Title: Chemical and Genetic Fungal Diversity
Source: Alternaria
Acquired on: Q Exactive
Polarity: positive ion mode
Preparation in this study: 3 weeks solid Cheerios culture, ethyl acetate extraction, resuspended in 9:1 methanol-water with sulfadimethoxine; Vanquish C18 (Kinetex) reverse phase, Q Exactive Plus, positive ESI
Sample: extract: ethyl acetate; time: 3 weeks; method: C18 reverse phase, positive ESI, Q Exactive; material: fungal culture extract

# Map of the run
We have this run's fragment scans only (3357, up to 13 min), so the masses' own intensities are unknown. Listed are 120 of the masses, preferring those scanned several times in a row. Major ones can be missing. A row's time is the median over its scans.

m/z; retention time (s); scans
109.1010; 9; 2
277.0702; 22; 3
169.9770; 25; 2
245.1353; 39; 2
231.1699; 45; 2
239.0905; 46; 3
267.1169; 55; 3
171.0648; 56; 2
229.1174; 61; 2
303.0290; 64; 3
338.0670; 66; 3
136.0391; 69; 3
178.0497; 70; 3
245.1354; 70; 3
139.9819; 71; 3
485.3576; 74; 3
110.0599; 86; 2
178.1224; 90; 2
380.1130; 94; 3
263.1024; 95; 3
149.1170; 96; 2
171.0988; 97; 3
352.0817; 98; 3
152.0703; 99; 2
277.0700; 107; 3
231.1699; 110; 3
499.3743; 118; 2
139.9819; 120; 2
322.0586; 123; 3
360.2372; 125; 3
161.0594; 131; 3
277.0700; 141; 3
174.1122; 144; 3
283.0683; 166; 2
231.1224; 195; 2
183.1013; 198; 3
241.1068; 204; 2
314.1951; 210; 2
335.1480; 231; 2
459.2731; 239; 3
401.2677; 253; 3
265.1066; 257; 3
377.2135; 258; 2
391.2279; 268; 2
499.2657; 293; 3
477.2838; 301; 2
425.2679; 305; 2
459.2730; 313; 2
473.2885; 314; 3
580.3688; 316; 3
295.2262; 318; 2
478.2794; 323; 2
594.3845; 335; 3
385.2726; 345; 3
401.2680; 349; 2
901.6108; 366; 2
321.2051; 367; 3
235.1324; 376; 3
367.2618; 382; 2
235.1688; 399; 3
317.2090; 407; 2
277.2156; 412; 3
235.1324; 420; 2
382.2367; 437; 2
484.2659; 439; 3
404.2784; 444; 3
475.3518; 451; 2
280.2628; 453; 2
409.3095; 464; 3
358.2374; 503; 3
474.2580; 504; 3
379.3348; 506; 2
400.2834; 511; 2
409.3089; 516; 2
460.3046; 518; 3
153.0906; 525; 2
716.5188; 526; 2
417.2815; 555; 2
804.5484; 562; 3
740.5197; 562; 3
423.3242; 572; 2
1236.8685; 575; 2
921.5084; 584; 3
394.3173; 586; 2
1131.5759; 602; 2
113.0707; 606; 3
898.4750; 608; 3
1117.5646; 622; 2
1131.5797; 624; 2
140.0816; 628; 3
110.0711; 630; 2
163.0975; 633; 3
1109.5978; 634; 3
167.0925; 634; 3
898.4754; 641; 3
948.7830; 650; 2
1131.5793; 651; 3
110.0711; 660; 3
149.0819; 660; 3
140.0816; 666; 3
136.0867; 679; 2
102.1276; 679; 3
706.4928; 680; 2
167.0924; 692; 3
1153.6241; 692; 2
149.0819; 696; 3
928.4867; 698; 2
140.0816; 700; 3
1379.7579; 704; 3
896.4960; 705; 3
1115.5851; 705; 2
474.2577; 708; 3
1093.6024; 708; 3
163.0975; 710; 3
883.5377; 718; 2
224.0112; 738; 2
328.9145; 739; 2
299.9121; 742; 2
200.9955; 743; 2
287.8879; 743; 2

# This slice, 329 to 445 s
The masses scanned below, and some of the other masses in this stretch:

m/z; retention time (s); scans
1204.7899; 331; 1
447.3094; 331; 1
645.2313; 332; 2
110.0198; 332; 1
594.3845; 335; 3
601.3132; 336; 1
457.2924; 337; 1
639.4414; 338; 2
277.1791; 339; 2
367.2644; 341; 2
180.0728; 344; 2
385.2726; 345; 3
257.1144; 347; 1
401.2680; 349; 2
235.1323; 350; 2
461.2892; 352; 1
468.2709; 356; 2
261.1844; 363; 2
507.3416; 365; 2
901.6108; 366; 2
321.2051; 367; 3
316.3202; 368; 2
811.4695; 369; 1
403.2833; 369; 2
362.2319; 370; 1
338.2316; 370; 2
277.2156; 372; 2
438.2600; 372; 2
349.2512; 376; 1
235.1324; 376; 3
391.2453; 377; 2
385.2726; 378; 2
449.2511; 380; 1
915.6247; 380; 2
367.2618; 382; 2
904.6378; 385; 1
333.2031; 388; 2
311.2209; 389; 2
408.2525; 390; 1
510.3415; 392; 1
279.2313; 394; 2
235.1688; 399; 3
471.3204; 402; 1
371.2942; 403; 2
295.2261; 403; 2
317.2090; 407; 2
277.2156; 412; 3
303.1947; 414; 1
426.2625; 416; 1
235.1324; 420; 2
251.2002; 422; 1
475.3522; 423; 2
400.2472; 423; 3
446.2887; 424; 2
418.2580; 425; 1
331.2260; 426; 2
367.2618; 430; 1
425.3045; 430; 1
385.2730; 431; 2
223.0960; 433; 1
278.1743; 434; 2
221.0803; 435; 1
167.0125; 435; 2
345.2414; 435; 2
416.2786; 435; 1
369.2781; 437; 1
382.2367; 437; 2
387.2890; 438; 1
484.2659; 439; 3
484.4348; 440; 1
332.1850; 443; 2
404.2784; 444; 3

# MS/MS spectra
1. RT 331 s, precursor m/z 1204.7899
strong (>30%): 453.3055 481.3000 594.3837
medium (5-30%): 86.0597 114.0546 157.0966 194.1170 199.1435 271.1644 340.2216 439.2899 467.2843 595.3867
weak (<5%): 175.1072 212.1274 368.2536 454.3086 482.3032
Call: Likely formula C30H51N5O7 ([2M+NH4]+, ion C60H106N11O14+). Another ion of the same compound would help confirm this.

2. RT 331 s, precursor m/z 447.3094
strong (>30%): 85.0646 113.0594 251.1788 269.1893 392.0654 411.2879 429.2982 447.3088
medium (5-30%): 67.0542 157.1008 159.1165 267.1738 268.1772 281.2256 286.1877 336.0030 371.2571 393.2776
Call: Neutral losses: H2O to 429.2982, 2 H2O to 411.2879, 3 H2O to 393.2776. Assigned ions: 429.2982 C27H41O4+, 411.2879 C27H39O3+, 281.2256 C21H29+, 269.1893 C19H25O+, 113.0594 C6H9O2+, 85.0646 C5H9O+. The ion is C27H43O5+. Likely class: Steroids and steroid derivatives.

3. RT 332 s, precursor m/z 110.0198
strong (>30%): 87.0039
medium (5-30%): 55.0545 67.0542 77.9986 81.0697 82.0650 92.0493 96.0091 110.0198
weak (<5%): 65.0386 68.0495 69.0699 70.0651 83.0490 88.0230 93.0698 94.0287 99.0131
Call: No confident formula. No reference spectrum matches.

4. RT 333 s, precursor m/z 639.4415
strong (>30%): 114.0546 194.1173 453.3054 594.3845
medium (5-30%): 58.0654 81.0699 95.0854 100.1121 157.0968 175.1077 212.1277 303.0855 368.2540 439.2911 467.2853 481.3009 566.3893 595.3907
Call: Neutral losses: C2H7N to 594.3845. Assigned product ions: 594.3845 C30H52N5O7+, 194.1173 C11H16NO2+, 114.0546 C5H8NO2+. Ion formula probably C32H59N6O7+.

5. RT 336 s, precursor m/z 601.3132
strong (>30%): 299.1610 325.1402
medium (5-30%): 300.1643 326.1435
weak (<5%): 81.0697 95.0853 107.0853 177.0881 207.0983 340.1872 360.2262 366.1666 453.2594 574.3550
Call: No confident formula. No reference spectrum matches.

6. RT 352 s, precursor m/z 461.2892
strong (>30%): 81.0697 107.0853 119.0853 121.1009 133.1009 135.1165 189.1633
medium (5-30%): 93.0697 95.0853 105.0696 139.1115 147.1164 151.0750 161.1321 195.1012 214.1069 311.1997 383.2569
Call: Assigned ions: 189.1633 C14H21+, 135.1165 C10H15+. Ion formula probably C27H41O6+.

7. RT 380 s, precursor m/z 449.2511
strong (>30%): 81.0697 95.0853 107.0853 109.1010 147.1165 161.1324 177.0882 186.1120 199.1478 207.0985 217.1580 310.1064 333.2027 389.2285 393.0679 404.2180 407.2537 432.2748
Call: Fragments with one fitting formula: 147.1165 C11H15+, 109.1010 C8H13+, 107.0853 C8H11+, 95.0853 C7H11+, 81.0697 C6H9+. No confident formula. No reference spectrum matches.

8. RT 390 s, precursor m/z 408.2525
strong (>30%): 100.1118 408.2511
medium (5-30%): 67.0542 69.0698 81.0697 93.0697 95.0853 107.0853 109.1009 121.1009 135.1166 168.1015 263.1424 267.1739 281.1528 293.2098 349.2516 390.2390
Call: Peaks explained: 281.1528 C19H21O2+, 168.1015 C9H14NO2+, 109.1009 C8H13+, 100.1118 C6H14N+, 95.0853 C7H11+, 81.0697 C6H9+. Formula only (level 4): ion C26H34NO3+; adduct uncertain.

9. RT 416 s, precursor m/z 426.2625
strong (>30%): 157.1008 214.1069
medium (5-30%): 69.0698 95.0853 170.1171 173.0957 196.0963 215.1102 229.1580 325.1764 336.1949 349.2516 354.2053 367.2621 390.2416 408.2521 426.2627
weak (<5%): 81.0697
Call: Fragments: 408.2521 C26H34NO3+, 354.2053 C22H28NO3+, 336.1949 C22H26NO2+, 214.1069 C10H16NO4+, 170.1171 C9H16NO2+, 157.1008 C12H13+. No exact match. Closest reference: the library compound, CCC(C)c1c(O)c(C(=O)C2C3C(C)CC(C)CC3C=CC2C2(C)OC2C)c(O)n1C ([M+H]+ 430.2952), shifted by -4.0313 (-H4). Formula C26H35NO4, [M+H]+. The scaffold is a hypothesis.

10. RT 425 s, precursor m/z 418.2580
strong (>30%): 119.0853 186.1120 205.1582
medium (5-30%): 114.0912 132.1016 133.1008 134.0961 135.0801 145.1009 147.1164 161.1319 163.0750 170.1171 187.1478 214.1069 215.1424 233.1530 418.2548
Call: Assigned ions: 205.1582 C14H21O+, 119.0853 C9H11+. The ion is C24H36NO5+.

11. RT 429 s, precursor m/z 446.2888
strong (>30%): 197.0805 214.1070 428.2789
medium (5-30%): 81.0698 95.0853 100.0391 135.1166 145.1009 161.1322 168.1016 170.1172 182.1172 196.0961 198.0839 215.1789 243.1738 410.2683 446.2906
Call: Assigned product ions: 214.1070 C10H16NO4+, 197.0805 C10H13O4+. The ion is C26H40NO5+.

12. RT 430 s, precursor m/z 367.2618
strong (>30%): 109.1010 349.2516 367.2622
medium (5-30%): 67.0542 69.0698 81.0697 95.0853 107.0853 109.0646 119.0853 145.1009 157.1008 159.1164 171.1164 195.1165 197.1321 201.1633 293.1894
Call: Peaks explained: 349.2516 C25H33O+, 293.1894 C21H25O+, 109.1010 C8H13+, 107.0853 C8H11+. The ion is C25H35O2+. Likely class: Prenol lipids.

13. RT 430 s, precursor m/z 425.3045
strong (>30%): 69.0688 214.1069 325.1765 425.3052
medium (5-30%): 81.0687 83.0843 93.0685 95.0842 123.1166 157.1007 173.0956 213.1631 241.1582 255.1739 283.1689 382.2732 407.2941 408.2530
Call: Neutral losses: H2O to 407.2941. The ion is C28H41O3+. This scan alone may not settle the call.

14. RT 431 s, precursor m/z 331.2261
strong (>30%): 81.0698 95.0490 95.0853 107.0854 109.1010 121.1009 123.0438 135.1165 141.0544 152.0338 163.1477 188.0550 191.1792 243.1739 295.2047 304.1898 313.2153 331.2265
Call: Peaks explained: 313.2153 C21H29O2+, 243.1739 C17H23O+, 191.1792 C14H23+, 163.1477 C12H19+, 109.1010 C8H13+, 107.0854 C8H11+. The ion is C21H31O3+. Likely class: Prenol lipids.

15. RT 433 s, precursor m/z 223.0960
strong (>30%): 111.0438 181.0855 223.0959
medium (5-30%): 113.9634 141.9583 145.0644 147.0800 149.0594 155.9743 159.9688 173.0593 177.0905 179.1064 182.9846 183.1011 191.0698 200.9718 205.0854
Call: Peaks explained: 205.0854 C12H13O3+, 181.0855 C10H13O3+, 111.0438 C6H7O2+. Likely formula C12H14O4 ([M+H]+, ion C12H15O4+).

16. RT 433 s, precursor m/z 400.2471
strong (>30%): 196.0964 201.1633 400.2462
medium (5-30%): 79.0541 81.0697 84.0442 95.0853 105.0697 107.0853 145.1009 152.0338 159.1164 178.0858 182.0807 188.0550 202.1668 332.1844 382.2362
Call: Assigned product ions: 201.1633 C15H21+, 196.0964 C10H14NO3+, 145.1009 C11H13+. [M+H]+ of C24H33NO4. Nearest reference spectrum Altersetin, CC=CC=CC1C=CC2CC(C)CCC2C1(C)C(O)=C1C(=O)C(C(C)O)N=C1O; the fit is partial, so an isomer is as likely. The isomer CC=CC=CC1C=CC2CC(C)CCC2C1(C)C(=O)c1c(O)[nH]c(C(C)O)c1O fits about as well. Compound class: Organoheterocyclic compounds > Pyrrolines.

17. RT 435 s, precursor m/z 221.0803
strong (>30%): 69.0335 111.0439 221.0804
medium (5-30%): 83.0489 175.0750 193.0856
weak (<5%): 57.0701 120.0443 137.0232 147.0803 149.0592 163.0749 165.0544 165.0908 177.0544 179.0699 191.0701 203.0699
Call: Assigned product ions: 193.0856 C11H13O3+, 111.0439 C6H7O2+, 69.0335 C4H5O+. The ion is C12H13O4+.

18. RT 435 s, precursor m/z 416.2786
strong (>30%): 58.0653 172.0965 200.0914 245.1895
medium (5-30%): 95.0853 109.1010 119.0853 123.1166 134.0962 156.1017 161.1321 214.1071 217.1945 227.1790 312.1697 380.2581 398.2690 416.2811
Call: Fragments: 245.1895 C17H25O+, 200.0914 C9H14NO4+, 172.0965 C8H14NO3+, 58.0653 C3H8N+. Likely formula C25H37NO4 ([M+H]+, ion C25H38NO4+).
Possible structures for C25H37NO4 [M+H]+ (probability):
  CC1CC(C)C2C(C=CC(C3(C)OC3C)C2C(=O)C2=C(O)C(C(C)C)N(C)C2=O)C1: 16%
  other: 84%

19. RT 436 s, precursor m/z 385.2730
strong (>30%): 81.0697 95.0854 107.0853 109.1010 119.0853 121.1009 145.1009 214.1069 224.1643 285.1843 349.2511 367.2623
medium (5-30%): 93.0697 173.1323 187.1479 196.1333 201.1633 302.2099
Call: Peaks explained: 285.1843 C19H25O2+, 109.1010 C8H13+, 107.0853 C8H11+, 95.0854 C7H11+. The ion is C25H37O3+.

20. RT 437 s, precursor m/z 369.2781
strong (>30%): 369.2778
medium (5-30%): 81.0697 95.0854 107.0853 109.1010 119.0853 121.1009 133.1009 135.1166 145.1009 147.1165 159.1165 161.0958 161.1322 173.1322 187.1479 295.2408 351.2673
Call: Fragment formulas: 351.2673 C25H35O+, 135.1166 C10H15+, 95.0854 C7H11+. The ion is C25H37O2+.

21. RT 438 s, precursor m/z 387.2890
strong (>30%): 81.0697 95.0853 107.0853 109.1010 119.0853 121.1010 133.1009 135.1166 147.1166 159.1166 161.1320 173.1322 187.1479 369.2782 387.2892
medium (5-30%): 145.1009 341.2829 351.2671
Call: Fragments: 369.2782 C25H37O2+, 135.1166 C10H15+, 121.1010 C9H13+, 95.0853 C7H11+. The ion is C25H39O3+.

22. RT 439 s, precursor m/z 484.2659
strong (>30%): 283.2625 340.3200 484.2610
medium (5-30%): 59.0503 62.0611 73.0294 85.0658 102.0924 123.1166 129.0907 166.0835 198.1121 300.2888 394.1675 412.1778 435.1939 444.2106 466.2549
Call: Neutral losses: H2O to 466.2549. The ion is C26H39NNaO6+. This scan alone may not settle the call.

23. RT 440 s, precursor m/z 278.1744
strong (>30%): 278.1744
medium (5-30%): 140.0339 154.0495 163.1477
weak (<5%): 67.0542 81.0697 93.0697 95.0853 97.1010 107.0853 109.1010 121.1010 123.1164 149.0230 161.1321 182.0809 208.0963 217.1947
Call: Likely formula C16H23NO3 ([M+H]+, ion C16H24NO3+).
Possible structures for C16H23NO3 [M+H]+ (probability):
  Cordypyridone B, C=CC1(C)CC(C)CC(C)C1c1c(O)ccn(O)c1=O: 18%
  CC1CC(C)C2c3c(ccn(O)c3=O)OC(C)C2(C)C1: 8%
  Asperpyridone A, COn1ccc2c(c1=O)C1C(C)CC(C)CC1C(C)O2: 4%
  Hypocrellutin A, CC1CC(C)C2c3c(ccn(O)c3=O)OC(C)(C1)C2C: 4%
  Methyl pyridoxatin, C=CC1CC(C)CC(C)C1c1c(O)ccn(OC)c1=O: 3%
  other: 63%

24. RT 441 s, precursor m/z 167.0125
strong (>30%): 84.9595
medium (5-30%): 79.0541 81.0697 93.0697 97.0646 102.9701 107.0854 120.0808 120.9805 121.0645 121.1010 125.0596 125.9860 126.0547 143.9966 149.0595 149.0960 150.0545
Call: Probably not a sample metabolite as such: calcium adduct ion, CaC5H7N2O2+.

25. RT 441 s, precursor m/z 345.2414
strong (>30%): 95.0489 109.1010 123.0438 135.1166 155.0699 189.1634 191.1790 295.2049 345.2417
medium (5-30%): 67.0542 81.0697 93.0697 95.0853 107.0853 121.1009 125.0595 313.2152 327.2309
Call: Fragment formulas: 295.2049 C21H27O+, 191.1790 C14H23+, 155.0699 C8H11O3+, 123.0438 C7H7O2+, 109.1010 C8H13+, 95.0489 C6H7O+. The ion is C22H33O3+. Likely class: Prenol lipids.

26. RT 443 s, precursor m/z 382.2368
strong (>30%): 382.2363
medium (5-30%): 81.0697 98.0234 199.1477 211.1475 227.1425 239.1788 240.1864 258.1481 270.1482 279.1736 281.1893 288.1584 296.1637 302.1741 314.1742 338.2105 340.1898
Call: Fragments: 338.2105 C22H28NO2+, 314.1742 C19H24NO3+, 239.1788 C18H23+. The ion is C24H32NO3+.

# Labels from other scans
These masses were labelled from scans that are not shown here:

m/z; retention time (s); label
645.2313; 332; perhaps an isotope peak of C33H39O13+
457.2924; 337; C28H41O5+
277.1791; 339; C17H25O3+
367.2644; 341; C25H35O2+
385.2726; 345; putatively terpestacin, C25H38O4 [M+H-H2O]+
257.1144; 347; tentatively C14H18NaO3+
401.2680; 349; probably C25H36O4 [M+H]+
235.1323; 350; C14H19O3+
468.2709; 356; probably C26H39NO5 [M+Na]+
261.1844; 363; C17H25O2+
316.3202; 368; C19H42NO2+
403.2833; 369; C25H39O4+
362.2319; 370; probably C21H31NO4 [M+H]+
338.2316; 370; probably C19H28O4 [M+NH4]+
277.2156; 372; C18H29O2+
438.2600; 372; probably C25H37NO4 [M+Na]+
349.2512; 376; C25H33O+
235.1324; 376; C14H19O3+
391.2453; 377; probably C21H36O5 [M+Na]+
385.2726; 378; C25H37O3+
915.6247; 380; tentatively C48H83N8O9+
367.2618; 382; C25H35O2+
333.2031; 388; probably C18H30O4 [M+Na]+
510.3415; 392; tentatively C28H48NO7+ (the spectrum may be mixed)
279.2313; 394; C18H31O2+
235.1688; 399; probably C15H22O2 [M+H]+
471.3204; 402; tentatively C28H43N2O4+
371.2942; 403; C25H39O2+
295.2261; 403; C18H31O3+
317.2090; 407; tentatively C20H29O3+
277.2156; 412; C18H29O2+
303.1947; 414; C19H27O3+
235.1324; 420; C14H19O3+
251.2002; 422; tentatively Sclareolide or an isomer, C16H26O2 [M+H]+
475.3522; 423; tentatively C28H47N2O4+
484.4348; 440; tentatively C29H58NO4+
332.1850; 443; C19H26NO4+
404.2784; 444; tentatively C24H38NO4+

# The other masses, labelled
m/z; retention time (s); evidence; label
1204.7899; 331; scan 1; probably C30H51N5O7 [2M+NH4]+
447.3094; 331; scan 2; C27H43O5+
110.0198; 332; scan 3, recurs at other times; unlabelled (perhaps background, or a peak's tail)
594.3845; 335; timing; probably [M+H]+ of the molecule that gives 1204.7899 (C30H51N5O7)
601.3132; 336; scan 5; unlabelled
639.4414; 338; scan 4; tentatively C32H59N6O7+
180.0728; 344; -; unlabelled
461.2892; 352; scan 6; tentatively C27H41O6+
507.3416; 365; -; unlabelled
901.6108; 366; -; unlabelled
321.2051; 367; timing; probably [M+H]+ of the molecule that gives 338.2316 (C19H28O4)
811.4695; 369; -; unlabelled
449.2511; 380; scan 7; unlabelled
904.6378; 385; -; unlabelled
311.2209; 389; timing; probably [M+H]+ of the molecule that gives 333.2031 (C18H30O4)
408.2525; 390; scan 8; C26H34NO3+
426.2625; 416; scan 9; probably C26H35NO4 [M+H]+
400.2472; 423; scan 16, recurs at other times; tentatively Altersetin or an isomer, C24H33NO4 [M+H]+ (perhaps background, or a peak's tail)
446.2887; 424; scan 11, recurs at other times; C26H40NO5+ (perhaps background, or a peak's tail)
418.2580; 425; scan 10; C24H36NO5+
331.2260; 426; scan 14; C21H31O3+
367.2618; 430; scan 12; C25H35O2+
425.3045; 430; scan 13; probably C28H41O3+
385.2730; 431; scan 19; C25H37O3+
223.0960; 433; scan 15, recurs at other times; probably C12H14O4 [M+H]+ (perhaps background, or a peak's tail)
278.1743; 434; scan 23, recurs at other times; probably C16H23NO3 [M+H]+ (perhaps background, or a peak's tail)
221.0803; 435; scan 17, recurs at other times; C12H13O4+ (perhaps background, or a peak's tail)
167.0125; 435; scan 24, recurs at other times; probably a calcium adduct ion (perhaps background, or a peak's tail)
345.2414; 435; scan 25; C22H33O3+
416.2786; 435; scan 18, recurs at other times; probably C25H37NO4 [M+H]+ (perhaps background, or a peak's tail)
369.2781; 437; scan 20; C25H37O2+
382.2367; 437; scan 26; C24H32NO3+
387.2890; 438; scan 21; C25H39O3+
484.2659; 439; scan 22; probably C26H39NNaO6+

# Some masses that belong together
- At 331 s, 2 masses probably come from one molecule, C30H51N5O7: 1204.7899 [2M+NH4]+ and 594.3845 [M+H]+.
- At 370 s, 2 masses probably come from one molecule, C19H28O4: 338.2316 [M+NH4]+ and 321.2051 [M+H]+.
- At 388 s, 2 masses probably come from one molecule, C18H30O4: 333.2031 [M+Na]+ and 311.2209 [M+H]+.